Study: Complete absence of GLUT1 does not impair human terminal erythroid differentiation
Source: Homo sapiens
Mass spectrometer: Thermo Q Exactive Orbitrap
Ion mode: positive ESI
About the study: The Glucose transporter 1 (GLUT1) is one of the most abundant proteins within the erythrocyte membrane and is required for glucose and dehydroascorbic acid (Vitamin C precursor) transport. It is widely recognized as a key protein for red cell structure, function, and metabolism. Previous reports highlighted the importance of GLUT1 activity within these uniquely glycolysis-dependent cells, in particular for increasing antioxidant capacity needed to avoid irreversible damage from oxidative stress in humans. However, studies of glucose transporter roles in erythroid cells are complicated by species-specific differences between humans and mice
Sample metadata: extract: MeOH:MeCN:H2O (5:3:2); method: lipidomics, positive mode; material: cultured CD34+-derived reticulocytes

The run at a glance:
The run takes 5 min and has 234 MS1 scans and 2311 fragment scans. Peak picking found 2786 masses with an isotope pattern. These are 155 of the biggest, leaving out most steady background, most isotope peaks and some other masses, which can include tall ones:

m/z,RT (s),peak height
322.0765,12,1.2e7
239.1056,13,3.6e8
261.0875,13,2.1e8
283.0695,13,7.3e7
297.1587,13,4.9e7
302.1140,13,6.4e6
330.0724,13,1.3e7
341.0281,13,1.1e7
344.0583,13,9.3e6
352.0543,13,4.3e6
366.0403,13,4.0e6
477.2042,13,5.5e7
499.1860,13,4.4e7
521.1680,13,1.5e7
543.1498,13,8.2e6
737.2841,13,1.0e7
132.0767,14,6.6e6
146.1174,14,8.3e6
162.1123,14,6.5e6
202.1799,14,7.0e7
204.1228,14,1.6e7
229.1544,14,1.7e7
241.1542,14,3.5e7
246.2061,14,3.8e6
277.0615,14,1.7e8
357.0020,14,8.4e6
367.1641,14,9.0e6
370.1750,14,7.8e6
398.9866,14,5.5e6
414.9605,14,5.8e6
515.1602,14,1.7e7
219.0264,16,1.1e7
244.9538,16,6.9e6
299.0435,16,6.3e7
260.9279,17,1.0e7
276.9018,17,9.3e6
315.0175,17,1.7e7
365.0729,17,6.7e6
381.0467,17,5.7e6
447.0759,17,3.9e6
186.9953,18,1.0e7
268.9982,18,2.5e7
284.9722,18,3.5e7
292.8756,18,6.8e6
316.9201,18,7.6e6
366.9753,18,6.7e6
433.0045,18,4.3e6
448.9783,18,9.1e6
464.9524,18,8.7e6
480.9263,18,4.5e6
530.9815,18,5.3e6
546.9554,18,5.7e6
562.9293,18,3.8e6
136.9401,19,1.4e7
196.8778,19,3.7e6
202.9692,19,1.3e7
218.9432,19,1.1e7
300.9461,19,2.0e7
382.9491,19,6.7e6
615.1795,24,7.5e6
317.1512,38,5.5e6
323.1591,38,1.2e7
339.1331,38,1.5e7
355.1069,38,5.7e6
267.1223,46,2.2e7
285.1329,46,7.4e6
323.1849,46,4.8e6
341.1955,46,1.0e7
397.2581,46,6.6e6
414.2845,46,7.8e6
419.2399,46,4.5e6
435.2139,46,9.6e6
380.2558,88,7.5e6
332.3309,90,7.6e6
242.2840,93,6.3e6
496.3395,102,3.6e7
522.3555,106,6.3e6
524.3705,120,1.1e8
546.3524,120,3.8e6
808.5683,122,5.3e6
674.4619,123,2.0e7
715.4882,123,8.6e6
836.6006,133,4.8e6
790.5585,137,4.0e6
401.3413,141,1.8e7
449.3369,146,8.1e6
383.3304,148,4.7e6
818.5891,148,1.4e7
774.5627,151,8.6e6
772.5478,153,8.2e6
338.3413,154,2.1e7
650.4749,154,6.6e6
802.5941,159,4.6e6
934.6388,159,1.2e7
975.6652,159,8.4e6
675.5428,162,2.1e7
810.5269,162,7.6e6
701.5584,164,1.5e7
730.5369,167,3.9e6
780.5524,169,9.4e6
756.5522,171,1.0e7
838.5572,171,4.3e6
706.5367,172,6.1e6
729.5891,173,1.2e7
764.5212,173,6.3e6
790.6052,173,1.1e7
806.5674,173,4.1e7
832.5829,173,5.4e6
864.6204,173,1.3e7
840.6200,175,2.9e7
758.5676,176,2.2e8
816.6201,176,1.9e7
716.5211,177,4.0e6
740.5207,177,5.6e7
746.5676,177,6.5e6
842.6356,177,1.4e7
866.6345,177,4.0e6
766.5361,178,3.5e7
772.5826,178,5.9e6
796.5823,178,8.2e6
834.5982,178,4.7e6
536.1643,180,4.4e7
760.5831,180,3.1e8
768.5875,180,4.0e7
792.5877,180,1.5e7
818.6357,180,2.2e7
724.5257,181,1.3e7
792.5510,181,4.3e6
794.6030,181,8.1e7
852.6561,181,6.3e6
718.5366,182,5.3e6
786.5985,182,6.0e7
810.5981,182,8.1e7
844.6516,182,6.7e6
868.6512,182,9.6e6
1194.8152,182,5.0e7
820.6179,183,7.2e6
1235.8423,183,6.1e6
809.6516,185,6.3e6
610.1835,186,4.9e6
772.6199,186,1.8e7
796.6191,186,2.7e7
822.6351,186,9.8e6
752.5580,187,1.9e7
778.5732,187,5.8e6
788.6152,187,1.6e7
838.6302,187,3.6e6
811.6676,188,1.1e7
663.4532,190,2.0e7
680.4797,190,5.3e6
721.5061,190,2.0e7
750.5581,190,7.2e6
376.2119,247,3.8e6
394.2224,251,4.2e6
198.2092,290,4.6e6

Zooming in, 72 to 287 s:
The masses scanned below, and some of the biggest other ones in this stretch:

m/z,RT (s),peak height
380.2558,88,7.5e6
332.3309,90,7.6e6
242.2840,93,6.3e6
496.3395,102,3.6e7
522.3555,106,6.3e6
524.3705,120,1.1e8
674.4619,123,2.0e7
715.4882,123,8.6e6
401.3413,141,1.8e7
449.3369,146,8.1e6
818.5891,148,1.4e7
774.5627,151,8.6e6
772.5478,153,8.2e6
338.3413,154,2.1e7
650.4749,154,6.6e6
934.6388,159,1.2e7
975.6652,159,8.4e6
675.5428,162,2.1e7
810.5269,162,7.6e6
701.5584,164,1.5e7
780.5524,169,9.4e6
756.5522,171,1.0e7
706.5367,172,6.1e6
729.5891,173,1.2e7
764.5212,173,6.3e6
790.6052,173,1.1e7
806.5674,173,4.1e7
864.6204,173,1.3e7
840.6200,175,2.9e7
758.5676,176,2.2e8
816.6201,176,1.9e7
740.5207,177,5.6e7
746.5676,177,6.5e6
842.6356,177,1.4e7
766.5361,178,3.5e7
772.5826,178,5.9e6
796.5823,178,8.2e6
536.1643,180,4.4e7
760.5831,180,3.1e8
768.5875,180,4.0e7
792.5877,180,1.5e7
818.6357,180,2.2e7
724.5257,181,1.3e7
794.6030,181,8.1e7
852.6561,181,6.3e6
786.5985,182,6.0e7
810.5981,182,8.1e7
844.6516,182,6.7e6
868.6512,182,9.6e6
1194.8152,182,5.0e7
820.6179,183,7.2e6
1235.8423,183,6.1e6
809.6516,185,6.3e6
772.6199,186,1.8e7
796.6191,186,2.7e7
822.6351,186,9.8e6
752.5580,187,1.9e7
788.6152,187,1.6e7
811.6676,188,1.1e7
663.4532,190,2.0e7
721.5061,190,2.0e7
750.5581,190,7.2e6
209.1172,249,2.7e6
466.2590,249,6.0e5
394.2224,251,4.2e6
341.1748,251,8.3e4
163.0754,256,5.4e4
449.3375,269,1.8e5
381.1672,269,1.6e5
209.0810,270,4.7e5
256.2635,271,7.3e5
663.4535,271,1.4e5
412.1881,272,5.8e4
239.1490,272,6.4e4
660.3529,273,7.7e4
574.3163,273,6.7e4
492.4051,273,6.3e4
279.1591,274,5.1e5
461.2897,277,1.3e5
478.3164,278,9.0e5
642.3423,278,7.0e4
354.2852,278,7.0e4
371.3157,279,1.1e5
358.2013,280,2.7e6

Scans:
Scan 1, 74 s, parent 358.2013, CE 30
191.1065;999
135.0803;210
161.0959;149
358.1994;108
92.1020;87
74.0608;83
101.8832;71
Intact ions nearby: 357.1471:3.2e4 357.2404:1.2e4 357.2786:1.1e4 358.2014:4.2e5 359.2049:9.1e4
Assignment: Composition C21H28NO4+; not identified further. Estimated probability 1.00.
Annotated peaks:
  358.1994 = C21H28NO4+ precursor
  191.1065 = C12H15O2+
  161.0959 = C11H13O+
  135.0803 = C9H11O+

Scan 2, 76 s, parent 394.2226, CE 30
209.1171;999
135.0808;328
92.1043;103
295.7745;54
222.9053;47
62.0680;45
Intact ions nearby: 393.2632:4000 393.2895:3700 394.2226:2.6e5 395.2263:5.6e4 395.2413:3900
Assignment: Bisphenol A bis(2,3-dihydroxypropyl) ether, CC(C)(c1ccc(OCC(O)CO)cc1)c1ccc(OCC(O)CO)cc1; C21H28O6, [M+NH4]+. No standard was run. Estimated probability 0.93.
Structure candidates for C21H28O6 [M+NH4]+, most likely first:
  Bisphenol A bis(2,3-dihydroxypropyl) ether, CC(C)(c1ccc(OCC(O)CO)cc1)c1ccc(OCC(O)CO)cc1, p=0.93
  not listed, p=0.07
Annotated peaks:
  209.1171 = C12H17O3+ from *C(C)(C)c1ccc(OCC(O)CO)cc1
  135.0808 = C9H11O+

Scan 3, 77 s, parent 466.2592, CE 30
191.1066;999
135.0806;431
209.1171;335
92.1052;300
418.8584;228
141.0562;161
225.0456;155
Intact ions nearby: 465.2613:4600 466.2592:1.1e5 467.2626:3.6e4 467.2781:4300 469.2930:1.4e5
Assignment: Likely formula C28H32O5 ([M+NH4]+, ion C28H36NO5+). Estimated probability 0.89. Likely class: Benzene and substituted derivatives.
Structure candidates for C28H32O5 [M+NH4]+, most likely first:
  CC(C)(c1ccc(OCC(O)COCc2ccccc2)cc1)c1ccc(OCC2CO2)cc1 (in silico), p=0.19
  not listed, p=0.81
Annotated peaks:
  209.1171 = C12H17O3+
  191.1066 = C12H15O2+
  135.0806 = C9H11O+

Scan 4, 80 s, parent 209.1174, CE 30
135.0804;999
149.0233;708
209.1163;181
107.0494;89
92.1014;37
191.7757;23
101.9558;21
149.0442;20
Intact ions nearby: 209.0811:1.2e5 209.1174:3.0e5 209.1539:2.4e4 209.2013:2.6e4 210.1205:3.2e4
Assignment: Comes out with scan 2, whose fragments include this mass, so it may be a piece broken off in the ion source. From this scan alone: Composition C12H17O3+; not identified further. Possibly formed in the source. Estimated probability 0.99.
Annotated peaks:
  209.1163 = C12H17O3+ precursor
  135.0804 = C9H11O+ loss of C3H6O2
  107.0494 = C7H7O+

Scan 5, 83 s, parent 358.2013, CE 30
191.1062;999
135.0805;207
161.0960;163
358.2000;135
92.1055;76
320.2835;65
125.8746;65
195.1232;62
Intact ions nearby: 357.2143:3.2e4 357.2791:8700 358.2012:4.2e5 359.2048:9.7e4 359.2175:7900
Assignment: Composition C21H28NO4+; not identified further. A better scan would help confirm this.

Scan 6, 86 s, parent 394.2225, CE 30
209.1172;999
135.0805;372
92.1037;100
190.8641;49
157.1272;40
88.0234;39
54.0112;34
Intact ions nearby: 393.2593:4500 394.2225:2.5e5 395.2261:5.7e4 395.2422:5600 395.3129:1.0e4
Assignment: Bisphenol A bis(2,3-dihydroxypropyl) ether, CC(C)(c1ccc(OCC(O)CO)cc1)c1ccc(OCC(O)CO)cc1; C21H28O6, [M+NH4]+. No standard was run. Estimated probability 0.93.
Structure candidates for C21H28O6 [M+NH4]+, most likely first:
  Bisphenol A bis(2,3-dihydroxypropyl) ether, CC(C)(c1ccc(OCC(O)CO)cc1)c1ccc(OCC(O)CO)cc1, p=0.93
  not listed, p=0.07
Annotated peaks:
  209.1172 = C12H17O3+ from *C(C)(C)c1ccc(OCC(O)CO)cc1
  135.0805 = C9H11O+

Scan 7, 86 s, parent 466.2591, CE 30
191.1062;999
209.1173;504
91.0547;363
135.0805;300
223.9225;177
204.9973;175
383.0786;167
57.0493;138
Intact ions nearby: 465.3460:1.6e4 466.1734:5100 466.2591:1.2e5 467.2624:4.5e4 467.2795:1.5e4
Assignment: Ion formula probably C28H36NO5+. A better scan would help confirm this.

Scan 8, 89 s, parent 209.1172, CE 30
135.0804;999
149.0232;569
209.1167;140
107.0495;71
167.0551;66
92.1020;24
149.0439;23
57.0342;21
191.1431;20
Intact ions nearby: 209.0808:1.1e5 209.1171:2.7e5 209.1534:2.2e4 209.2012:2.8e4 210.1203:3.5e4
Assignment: This mass peaks at the same time as that of scan 2, which has this ion among its fragments, so it may be a piece broken off in the ion source. Without that clue: Composition C12H17O3+; not identified further. Possibly formed in the source. Estimated probability 0.99.
Annotated peaks:
  209.1167 = C12H17O3+ precursor
  135.0804 = C9H11O+ loss of C3H6O2
  107.0495 = C7H7O+

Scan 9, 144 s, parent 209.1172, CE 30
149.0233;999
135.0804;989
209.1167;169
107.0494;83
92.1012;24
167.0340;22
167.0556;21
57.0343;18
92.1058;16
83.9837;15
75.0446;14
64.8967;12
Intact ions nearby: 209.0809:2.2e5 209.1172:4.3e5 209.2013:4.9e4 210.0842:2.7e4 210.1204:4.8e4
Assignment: This mass peaks at the same time as that of scan 2, which has this ion among its fragments, so it may be a piece formed before the scan. Going by this scan only: Composition C12H17O3+; not identified further. Possibly formed in the source.

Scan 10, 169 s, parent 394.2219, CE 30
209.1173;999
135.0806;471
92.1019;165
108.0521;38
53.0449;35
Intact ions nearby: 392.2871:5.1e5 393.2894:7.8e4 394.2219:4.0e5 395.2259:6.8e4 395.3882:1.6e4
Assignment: Bisphenol A bis(2,3-dihydroxypropyl) ether, CC(C)(c1ccc(OCC(O)CO)cc1)c1ccc(OCC(O)CO)cc1; C21H28O6, [M+NH4]+. No standard was run. Estimated probability 0.93.
Structure candidates for C21H28O6 [M+NH4]+, most likely first:
  Bisphenol A bis(2,3-dihydroxypropyl) ether, CC(C)(c1ccc(OCC(O)CO)cc1)c1ccc(OCC(O)CO)cc1, p=0.93
  not listed, p=0.07
Annotated peaks:
  209.1173 = C12H17O3+ from *C(C)(C)c1ccc(OCC(O)CO)cc1
  135.0806 = C9H11O+

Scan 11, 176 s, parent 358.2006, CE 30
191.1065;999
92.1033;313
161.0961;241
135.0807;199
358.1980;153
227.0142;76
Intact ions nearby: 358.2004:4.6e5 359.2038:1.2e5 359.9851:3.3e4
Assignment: [M+NH4]+ of C21H24O4: Bisphenol A diglycidyl ether, CC(C)(c1ccc(OCC2CO2)cc1)c1ccc(OCC2CO2)cc1, or an isomer much like it. Estimated probability 0.98.
Structure candidates for C21H24O4 [M+NH4]+, most likely first:
  Bisphenol A diglycidyl ether, CC(C)(c1ccc(OCC2CO2)cc1)c1ccc(OCC2CO2)cc1, p=0.47
  not listed, p=0.53
Annotated peaks:
  191.1065 = C12H15O2+
  161.0961 = C11H13O+
  135.0807 = C9H11O+

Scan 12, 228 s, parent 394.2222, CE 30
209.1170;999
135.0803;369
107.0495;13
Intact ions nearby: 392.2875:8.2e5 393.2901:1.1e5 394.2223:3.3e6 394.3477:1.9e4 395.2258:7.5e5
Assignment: Bisphenol A bis(2,3-dihydroxypropyl) ether, CC(C)(c1ccc(OCC(O)CO)cc1)c1ccc(OCC(O)CO)cc1; C21H28O6, [M+NH4]+. No standard was run. Estimated probability 0.93.
Structure candidates for C21H28O6 [M+NH4]+, most likely first:
  Bisphenol A bis(2,3-dihydroxypropyl) ether, CC(C)(c1ccc(OCC(O)CO)cc1)c1ccc(OCC(O)CO)cc1, p=0.93
  not listed, p=0.07
Annotated peaks:
  209.1170 = C12H17O3+ from *C(C)(C)c1ccc(OCC(O)CO)cc1
  135.0803 = C9H11O+

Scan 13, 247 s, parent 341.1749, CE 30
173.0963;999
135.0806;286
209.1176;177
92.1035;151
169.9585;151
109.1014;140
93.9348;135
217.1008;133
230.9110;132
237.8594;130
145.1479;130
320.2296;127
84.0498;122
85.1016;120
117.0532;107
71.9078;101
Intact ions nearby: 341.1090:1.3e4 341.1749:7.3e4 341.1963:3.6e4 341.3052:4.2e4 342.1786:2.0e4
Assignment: Composition C21H25O4+; not identified further. Estimated probability 0.94.
Structure candidates, most likely first:
  Bisphenol A diglycidyl ether, CC(C)(c1ccc(OCC2CO2)cc1)c1ccc(OCC2CO2)cc1 as [M+H]+, p=0.13
  CC(C)(c1ccc(OCC2CO2)cc1)c1cccc(OCC2CO2)c1 as [M+H]+, p=0.04
  Bisphenol A (2,3-dihydroxypropyl) glycidyl ether, CC(C)(c1ccc(OCC(O)CO)cc1)c1ccc(OCC2CO2)cc1 as [M+H-H2O]+, p=0.04
  not listed, p=0.79
Annotated peaks:
  209.1176 = C12H17O3+
  173.0963 = C12H13O+
  135.0806 = C9H11O+
  109.1014 = C8H13+
  85.1016 = C6H13+

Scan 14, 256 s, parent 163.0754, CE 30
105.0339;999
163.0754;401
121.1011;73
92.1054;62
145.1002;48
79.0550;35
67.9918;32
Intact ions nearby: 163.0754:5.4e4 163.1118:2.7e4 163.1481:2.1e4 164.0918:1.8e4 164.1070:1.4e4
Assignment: Composition C10H11O2+; not identified further. Estimated probability 1.00.
Structure candidates for C10H10O2 [M+H]+, most likely first:
  Allyl benzoate, C=CCOC(=O)c1ccccc1, p=0.38
  Benzoylacetone, CC(=O)CC(=O)c1ccccc1, p=0.10
  cyclopropyl benzoate, O=C(OC1CC1)c1ccccc1, p=0.06
  not listed, p=0.46
Annotated peaks:
  163.0754 = C10H11O2+ precursor
  105.0339 = C7H5O+ loss of C3H6O

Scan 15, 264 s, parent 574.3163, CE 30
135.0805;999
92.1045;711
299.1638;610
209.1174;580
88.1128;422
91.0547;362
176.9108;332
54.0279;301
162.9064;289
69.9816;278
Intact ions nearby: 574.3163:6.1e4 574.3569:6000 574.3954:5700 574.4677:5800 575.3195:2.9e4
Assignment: Composition C35H44NO6+; not identified further. Estimated probability 0.92.
Annotated peaks:
  299.1638 = C19H23O3+
  209.1174 = C12H17O3+
  135.0805 = C9H11O+
  91.0547 = C7H7+

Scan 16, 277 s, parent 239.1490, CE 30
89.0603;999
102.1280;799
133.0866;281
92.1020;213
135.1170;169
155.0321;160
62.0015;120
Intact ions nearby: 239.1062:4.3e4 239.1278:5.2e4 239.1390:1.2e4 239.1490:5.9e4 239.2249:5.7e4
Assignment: [M+H]+ of C10H22O6; best candidate, uncertain: pentaethylene glycol, OCCOCCOCCOCCOCCO. The spectrum may be mixed.

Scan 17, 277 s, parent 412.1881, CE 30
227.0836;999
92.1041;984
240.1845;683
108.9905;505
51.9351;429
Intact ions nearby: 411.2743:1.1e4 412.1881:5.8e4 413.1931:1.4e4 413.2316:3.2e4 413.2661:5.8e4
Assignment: [M+NH4]+ of C21H27ClO5; a weak lead is CC(C)(c1ccc(OCC(O)CO)cc1)c1ccc(OCC(O)CCl)cc1 or something close to it. Some main peaks are unassigned, so the spectrum may be mixed.

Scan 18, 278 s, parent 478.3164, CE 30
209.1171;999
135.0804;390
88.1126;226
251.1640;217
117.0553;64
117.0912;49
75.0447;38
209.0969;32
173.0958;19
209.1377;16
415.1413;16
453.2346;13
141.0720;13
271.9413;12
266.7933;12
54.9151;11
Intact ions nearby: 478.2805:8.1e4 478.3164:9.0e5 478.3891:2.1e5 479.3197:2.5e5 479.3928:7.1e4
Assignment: Ion formula probably C27H44NO6+. Estimated probability 0.81.
Annotated peaks:
  251.1640 = C15H23O3+
  209.1171 = C12H17O3+
  135.0804 = C9H11O+
  117.0912 = C6H13O2+
  117.0553 = C5H9O3+

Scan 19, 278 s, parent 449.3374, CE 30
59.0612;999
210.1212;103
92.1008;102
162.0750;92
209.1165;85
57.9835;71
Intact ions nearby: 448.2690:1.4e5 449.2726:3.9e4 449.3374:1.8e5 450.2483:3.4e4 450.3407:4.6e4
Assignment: Ion formula probably C26H45N2O4+. A better scan would help confirm this. Estimated probability 0.84.
Annotated peaks:
  59.0612 = C2H7N2+

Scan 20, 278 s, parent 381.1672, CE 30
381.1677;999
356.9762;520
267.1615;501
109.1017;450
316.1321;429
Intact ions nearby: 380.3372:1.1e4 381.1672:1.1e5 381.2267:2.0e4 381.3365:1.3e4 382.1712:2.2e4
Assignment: Ion formula probably C21H26NaO5+.

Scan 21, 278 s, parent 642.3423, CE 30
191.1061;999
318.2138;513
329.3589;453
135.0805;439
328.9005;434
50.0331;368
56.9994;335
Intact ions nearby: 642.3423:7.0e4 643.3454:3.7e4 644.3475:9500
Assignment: Ion formula probably C39H48NO7+. A better scan would help confirm this. Some main peaks are unassigned, so the spectrum may be mixed.

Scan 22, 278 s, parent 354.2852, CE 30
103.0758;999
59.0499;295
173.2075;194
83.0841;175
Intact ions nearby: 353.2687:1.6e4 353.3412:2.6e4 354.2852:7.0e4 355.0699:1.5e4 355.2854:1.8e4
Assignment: Ion formula probably C17H40NO6+. A better scan would help confirm this. Estimated probability 0.69.
Structure candidates for C17H36O6 [M+NH4]+, most likely first:
  CCCCCCOCCOCCOCCOCCOCCOC, p=0.14
  not listed, p=0.86
Annotated peaks:
  103.0758 = C5H11O2+
  59.0499 = C3H7O+

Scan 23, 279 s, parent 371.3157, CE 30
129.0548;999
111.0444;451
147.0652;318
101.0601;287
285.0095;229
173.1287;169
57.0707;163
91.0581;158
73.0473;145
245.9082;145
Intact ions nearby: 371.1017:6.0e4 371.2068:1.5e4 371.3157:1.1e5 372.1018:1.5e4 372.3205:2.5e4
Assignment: Likely Di(2-ethylhexyl) adipate, CCCCC(CC)COC(=O)CCCCC(=O)OCC(CC)CCCC (C22H42O4, [M+H]+). Estimated probability 0.73. The spectrum may be mixed.
Structure candidates for C22H42O4 [M+H]+, most likely first:
  Di(2-ethylhexyl) adipate, CCCCC(CC)COC(=O)CCCCC(=O)OCC(CC)CCCC, p=0.73
  Dioctyl adipate, CCCCCCCCOC(=O)CCCCC(=O)OCCCCCCCC, p=0.07
  not listed, p=0.20
Annotated peaks:
  147.0652 = C6H11O4+
  129.0548 = C6H9O3+
  111.0444 = C6H7O2+
  101.0601 = C5H9O2+
  57.0707 = C4H9+ from *CCCC

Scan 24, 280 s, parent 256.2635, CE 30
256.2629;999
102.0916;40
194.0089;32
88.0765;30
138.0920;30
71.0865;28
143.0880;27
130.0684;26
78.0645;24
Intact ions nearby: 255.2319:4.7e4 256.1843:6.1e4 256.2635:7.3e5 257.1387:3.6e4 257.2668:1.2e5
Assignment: Likely formula C16H33NO ([M+H]+, ion C16H34NO+).

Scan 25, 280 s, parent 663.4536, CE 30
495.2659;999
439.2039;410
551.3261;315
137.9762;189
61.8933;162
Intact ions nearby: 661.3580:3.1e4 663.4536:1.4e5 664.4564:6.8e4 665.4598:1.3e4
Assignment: [M+H]+ of C42H63O4P; best candidate, uncertain: Tris(2,4-di-tert-butylphenyl)phosphate, CC(C)(C)c1ccc(OP(=O)(Oc2ccc(C(C)(C)C)cc2C(C)(C)C)Oc2ccc(C(C)(C)C)cc2C(C)(C)C)c(C(C)(C)C)c1. Estimated probability 0.51. Likely class: Organic phosphoric acids and derivatives.
Structure candidates for C42H63O4P [M+H]+, most likely first:
  Tris(2,4-di-tert-butylphenyl)phosphate, CC(C)(C)c1ccc(OP(=O)(Oc2ccc(C(C)(C)C)cc2C(C)(C)C)Oc2ccc(C(C)(C)C)cc2C(C)(C)C)c(C(C)(C)C)c1, p=0.51
  not listed, p=0.49
Annotated peaks:
  495.2659 = C30H40O4P+
  439.2039 = C26H32O4P+

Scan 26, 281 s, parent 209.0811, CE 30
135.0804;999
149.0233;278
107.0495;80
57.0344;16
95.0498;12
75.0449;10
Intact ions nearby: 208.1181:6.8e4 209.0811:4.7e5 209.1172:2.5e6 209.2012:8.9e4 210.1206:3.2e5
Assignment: Likely formula C11H12O4 ([M+H]+, ion C11H13O4+). Estimated probability 0.79. The spectrum may be mixed.
Annotated peaks:
  149.0233 = C8H5O3+ loss of C3H8O
  135.0804 = C9H11O+ loss of C2H2O3
  107.0495 = C7H7O+

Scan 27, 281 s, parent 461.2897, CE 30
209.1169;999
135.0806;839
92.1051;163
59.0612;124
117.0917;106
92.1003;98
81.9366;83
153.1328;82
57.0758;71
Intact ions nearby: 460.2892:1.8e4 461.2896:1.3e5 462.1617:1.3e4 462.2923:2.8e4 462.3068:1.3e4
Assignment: [M+H]+ of C27H40O6; best candidate, uncertain: CC(C)OCC(O)COc1ccc(C(C)(C)c2ccc(OCC(O)COC(C)C)cc2)cc1. Estimated probability 0.57.
Structure candidates for C27H40O6 [M+H]+, most likely first:
  CC(C)OCC(O)COc1ccc(C(C)(C)c2ccc(OCC(O)COC(C)C)cc2)cc1, p=0.57
  not listed, p=0.43
Annotated peaks:
  209.1169 = C12H17O3+
  135.0806 = C9H11O+
  117.0917 = C6H13O2+

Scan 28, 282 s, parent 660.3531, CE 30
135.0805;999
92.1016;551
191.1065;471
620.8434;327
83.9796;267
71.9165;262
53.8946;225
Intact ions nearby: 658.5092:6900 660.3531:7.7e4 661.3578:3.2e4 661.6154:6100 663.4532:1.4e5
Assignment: Ion formula probably C39H50NO8+. Another ion of the same compound would help confirm this. Some main peaks are unassigned, so the spectrum may be mixed.

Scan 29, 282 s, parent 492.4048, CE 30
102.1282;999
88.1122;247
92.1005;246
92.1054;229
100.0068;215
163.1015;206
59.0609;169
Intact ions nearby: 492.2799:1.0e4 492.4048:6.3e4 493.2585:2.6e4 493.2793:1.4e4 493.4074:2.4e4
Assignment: Ion formula probably C30H54NO4+. Estimated probability 0.51.
Structure candidates for C30H50O4 [M+NH4]+, most likely first:
  eichlerianic acid, C=C(C)C1CCC2(C)C(CCC3C(C4(C)CCC(C(C)(C)O)O4)CCC32C)C1(C)CCC(=O)O, p=0.12
  not listed, p=0.88
Annotated peaks:
  102.1282 = C6H16N+
  88.1122 = C5H14N+

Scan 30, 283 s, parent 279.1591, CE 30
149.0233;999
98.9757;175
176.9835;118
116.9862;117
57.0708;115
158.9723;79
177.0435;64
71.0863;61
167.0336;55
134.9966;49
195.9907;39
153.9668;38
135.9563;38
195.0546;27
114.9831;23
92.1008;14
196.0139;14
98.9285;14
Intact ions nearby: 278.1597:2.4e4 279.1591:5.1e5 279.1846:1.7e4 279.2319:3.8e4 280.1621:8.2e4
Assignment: [M+H]+ of C16H22O4; best candidate, uncertain: MEHP, CCCCC(CC)COC(=O)c1ccccc1C(=O)O. Estimated probability 0.55.
Structure candidates for C16H22O4 [M+H]+, most likely first:
  MEHP, CCCCC(CC)COC(=O)c1ccccc1C(=O)O, p=0.55
  Dibutyl phthalate, CCCCOC(=O)c1ccccc1C(=O)OCCCC, p=0.08
  Octyl hydrogen phthalate, CCCCCCCCOC(=O)c1ccccc1C(=O)O, p=0.06
  Diisobutyl phthalate, CC(C)COC(=O)c1ccccc1C(=O)OCC(C)C, p=0.04
  not listed, p=0.27
Annotated peaks:
  167.0336 = C8H7O4+
  149.0233 = C8H5O3+
  71.0863 = C5H11+
  57.0708 = C4H9+

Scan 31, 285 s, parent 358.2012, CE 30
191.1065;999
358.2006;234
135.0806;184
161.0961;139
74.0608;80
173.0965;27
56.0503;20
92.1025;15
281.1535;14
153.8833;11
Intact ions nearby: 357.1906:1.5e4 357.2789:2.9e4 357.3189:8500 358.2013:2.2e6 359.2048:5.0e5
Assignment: Composition C21H28NO4+; not identified further. Estimated probability 1.00.
Annotated peaks:
  358.2006 = C21H28NO4+ precursor
  191.1065 = C12H15O2+
  161.0961 = C11H13O+
  135.0806 = C9H11O+

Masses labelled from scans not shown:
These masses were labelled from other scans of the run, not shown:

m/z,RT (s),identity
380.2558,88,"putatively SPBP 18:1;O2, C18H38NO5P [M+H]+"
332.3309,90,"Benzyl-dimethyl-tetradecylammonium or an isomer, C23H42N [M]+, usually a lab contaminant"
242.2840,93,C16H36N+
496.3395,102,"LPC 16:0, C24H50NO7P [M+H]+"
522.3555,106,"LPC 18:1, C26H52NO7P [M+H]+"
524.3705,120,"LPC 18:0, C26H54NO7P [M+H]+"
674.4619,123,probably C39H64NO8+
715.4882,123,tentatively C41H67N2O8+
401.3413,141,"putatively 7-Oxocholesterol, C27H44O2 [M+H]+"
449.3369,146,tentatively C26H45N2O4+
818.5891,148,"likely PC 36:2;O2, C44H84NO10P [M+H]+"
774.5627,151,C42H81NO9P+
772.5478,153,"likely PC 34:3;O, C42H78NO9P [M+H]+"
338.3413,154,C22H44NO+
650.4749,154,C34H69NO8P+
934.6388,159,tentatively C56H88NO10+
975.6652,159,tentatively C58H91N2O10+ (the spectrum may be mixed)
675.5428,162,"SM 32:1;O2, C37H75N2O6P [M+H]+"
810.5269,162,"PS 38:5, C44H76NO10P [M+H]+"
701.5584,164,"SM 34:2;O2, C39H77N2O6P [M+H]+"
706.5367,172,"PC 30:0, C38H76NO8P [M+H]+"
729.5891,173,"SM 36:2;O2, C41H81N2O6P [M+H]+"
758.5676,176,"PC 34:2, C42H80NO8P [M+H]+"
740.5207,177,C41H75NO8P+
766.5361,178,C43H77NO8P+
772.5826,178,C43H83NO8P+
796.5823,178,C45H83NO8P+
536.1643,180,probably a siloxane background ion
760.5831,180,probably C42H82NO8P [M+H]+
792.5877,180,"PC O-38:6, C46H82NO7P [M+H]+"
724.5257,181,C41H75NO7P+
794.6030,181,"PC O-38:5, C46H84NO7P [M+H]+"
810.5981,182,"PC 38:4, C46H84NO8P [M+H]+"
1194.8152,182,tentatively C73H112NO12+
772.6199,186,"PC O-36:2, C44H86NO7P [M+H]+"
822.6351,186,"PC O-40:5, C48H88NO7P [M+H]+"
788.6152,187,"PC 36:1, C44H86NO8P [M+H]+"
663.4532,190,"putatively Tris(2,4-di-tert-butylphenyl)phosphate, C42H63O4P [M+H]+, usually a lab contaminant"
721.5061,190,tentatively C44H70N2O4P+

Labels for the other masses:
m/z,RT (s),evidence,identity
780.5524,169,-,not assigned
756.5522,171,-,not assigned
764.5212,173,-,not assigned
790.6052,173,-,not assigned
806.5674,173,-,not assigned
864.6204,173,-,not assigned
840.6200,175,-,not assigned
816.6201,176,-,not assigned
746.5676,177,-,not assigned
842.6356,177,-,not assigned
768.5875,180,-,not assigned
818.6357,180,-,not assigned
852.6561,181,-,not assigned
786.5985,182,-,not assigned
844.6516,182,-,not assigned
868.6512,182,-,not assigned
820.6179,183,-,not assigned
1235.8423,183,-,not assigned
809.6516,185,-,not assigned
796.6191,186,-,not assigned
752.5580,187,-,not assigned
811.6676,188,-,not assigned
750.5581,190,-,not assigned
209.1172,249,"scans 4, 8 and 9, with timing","C12H17O3+, probably an in-source fragment of the molecule that gives 394.2224 (Bisphenol A bis(2,3-dihydroxypropyl) ether), usually a lab contaminant"
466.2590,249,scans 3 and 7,probably C28H32O5 [M+NH4]+
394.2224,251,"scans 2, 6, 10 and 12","Bisphenol A bis(2,3-dihydroxypropyl) ether, C21H28O6 [M+NH4]+, usually a lab contaminant"
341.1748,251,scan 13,C21H25O4+
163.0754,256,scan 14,C10H11O2+
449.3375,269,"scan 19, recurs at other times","tentatively C26H45N2O4+ (perhaps background, or a peak's tail)"
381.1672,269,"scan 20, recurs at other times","tentatively C21H26NaO5+ (perhaps background, or a peak's tail)"
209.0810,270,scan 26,probably C11H12O4 [M+H]+ (the spectrum may be mixed)
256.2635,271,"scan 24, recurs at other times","probably C16H33NO [M+H]+ (perhaps background, or a peak's tail)"
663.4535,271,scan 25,"tentatively Tris(2,4-di-tert-butylphenyl)phosphate, C42H63O4P [M+H]+, usually a lab contaminant"
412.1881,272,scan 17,"tentatively CC(C)(c1ccc(OCC(O)CO)cc1)c1ccc(OCC(O)CCl)cc1 or an isomer, C21H27ClO5 [M+NH4]+ (the spectrum may be mixed)"
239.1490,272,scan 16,"tentatively pentaethylene glycol, C10H22O6 [M+H]+ (the spectrum may be mixed), usually a lab contaminant"
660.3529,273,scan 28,tentatively C39H50NO8+ (the spectrum may be mixed)
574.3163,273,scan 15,C35H44NO6+
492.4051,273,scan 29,tentatively C30H54NO4+
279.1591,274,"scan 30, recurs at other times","tentatively MEHP, C16H22O4 [M+H]+, usually a lab contaminant (perhaps background, or a peak's tail)"
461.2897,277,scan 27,"tentatively CC(C)OCC(O)COc1ccc(C(C)(C)c2ccc(OCC(O)COC(C)C)cc2)cc1, C27H40O6 [M+H]+, usually a lab contaminant"
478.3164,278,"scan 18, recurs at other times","tentatively C27H44NO6+ (perhaps background, or a peak's tail)"
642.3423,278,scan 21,tentatively C39H48NO7+ (the spectrum may be mixed)
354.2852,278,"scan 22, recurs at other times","tentatively C17H40NO6+ (perhaps background, or a peak's tail)"
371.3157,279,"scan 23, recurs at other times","likely Di(2-ethylhexyl) adipate, C22H42O4 [M+H]+ (the spectrum may be mixed), usually a lab contaminant (perhaps background, or a peak's tail)"
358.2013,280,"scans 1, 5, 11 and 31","Bisphenol A diglycidyl ether or an isomer, C21H24O4 [M+NH4]+, usually a lab contaminant"

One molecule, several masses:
- At 251 s, 2 masses probably come from one molecule, Bisphenol A bis(2,3-dihydroxypropyl) ether (C21H28O6), usually a lab contaminant: 394.2224 [M+NH4]+ and 209.1172 fragment.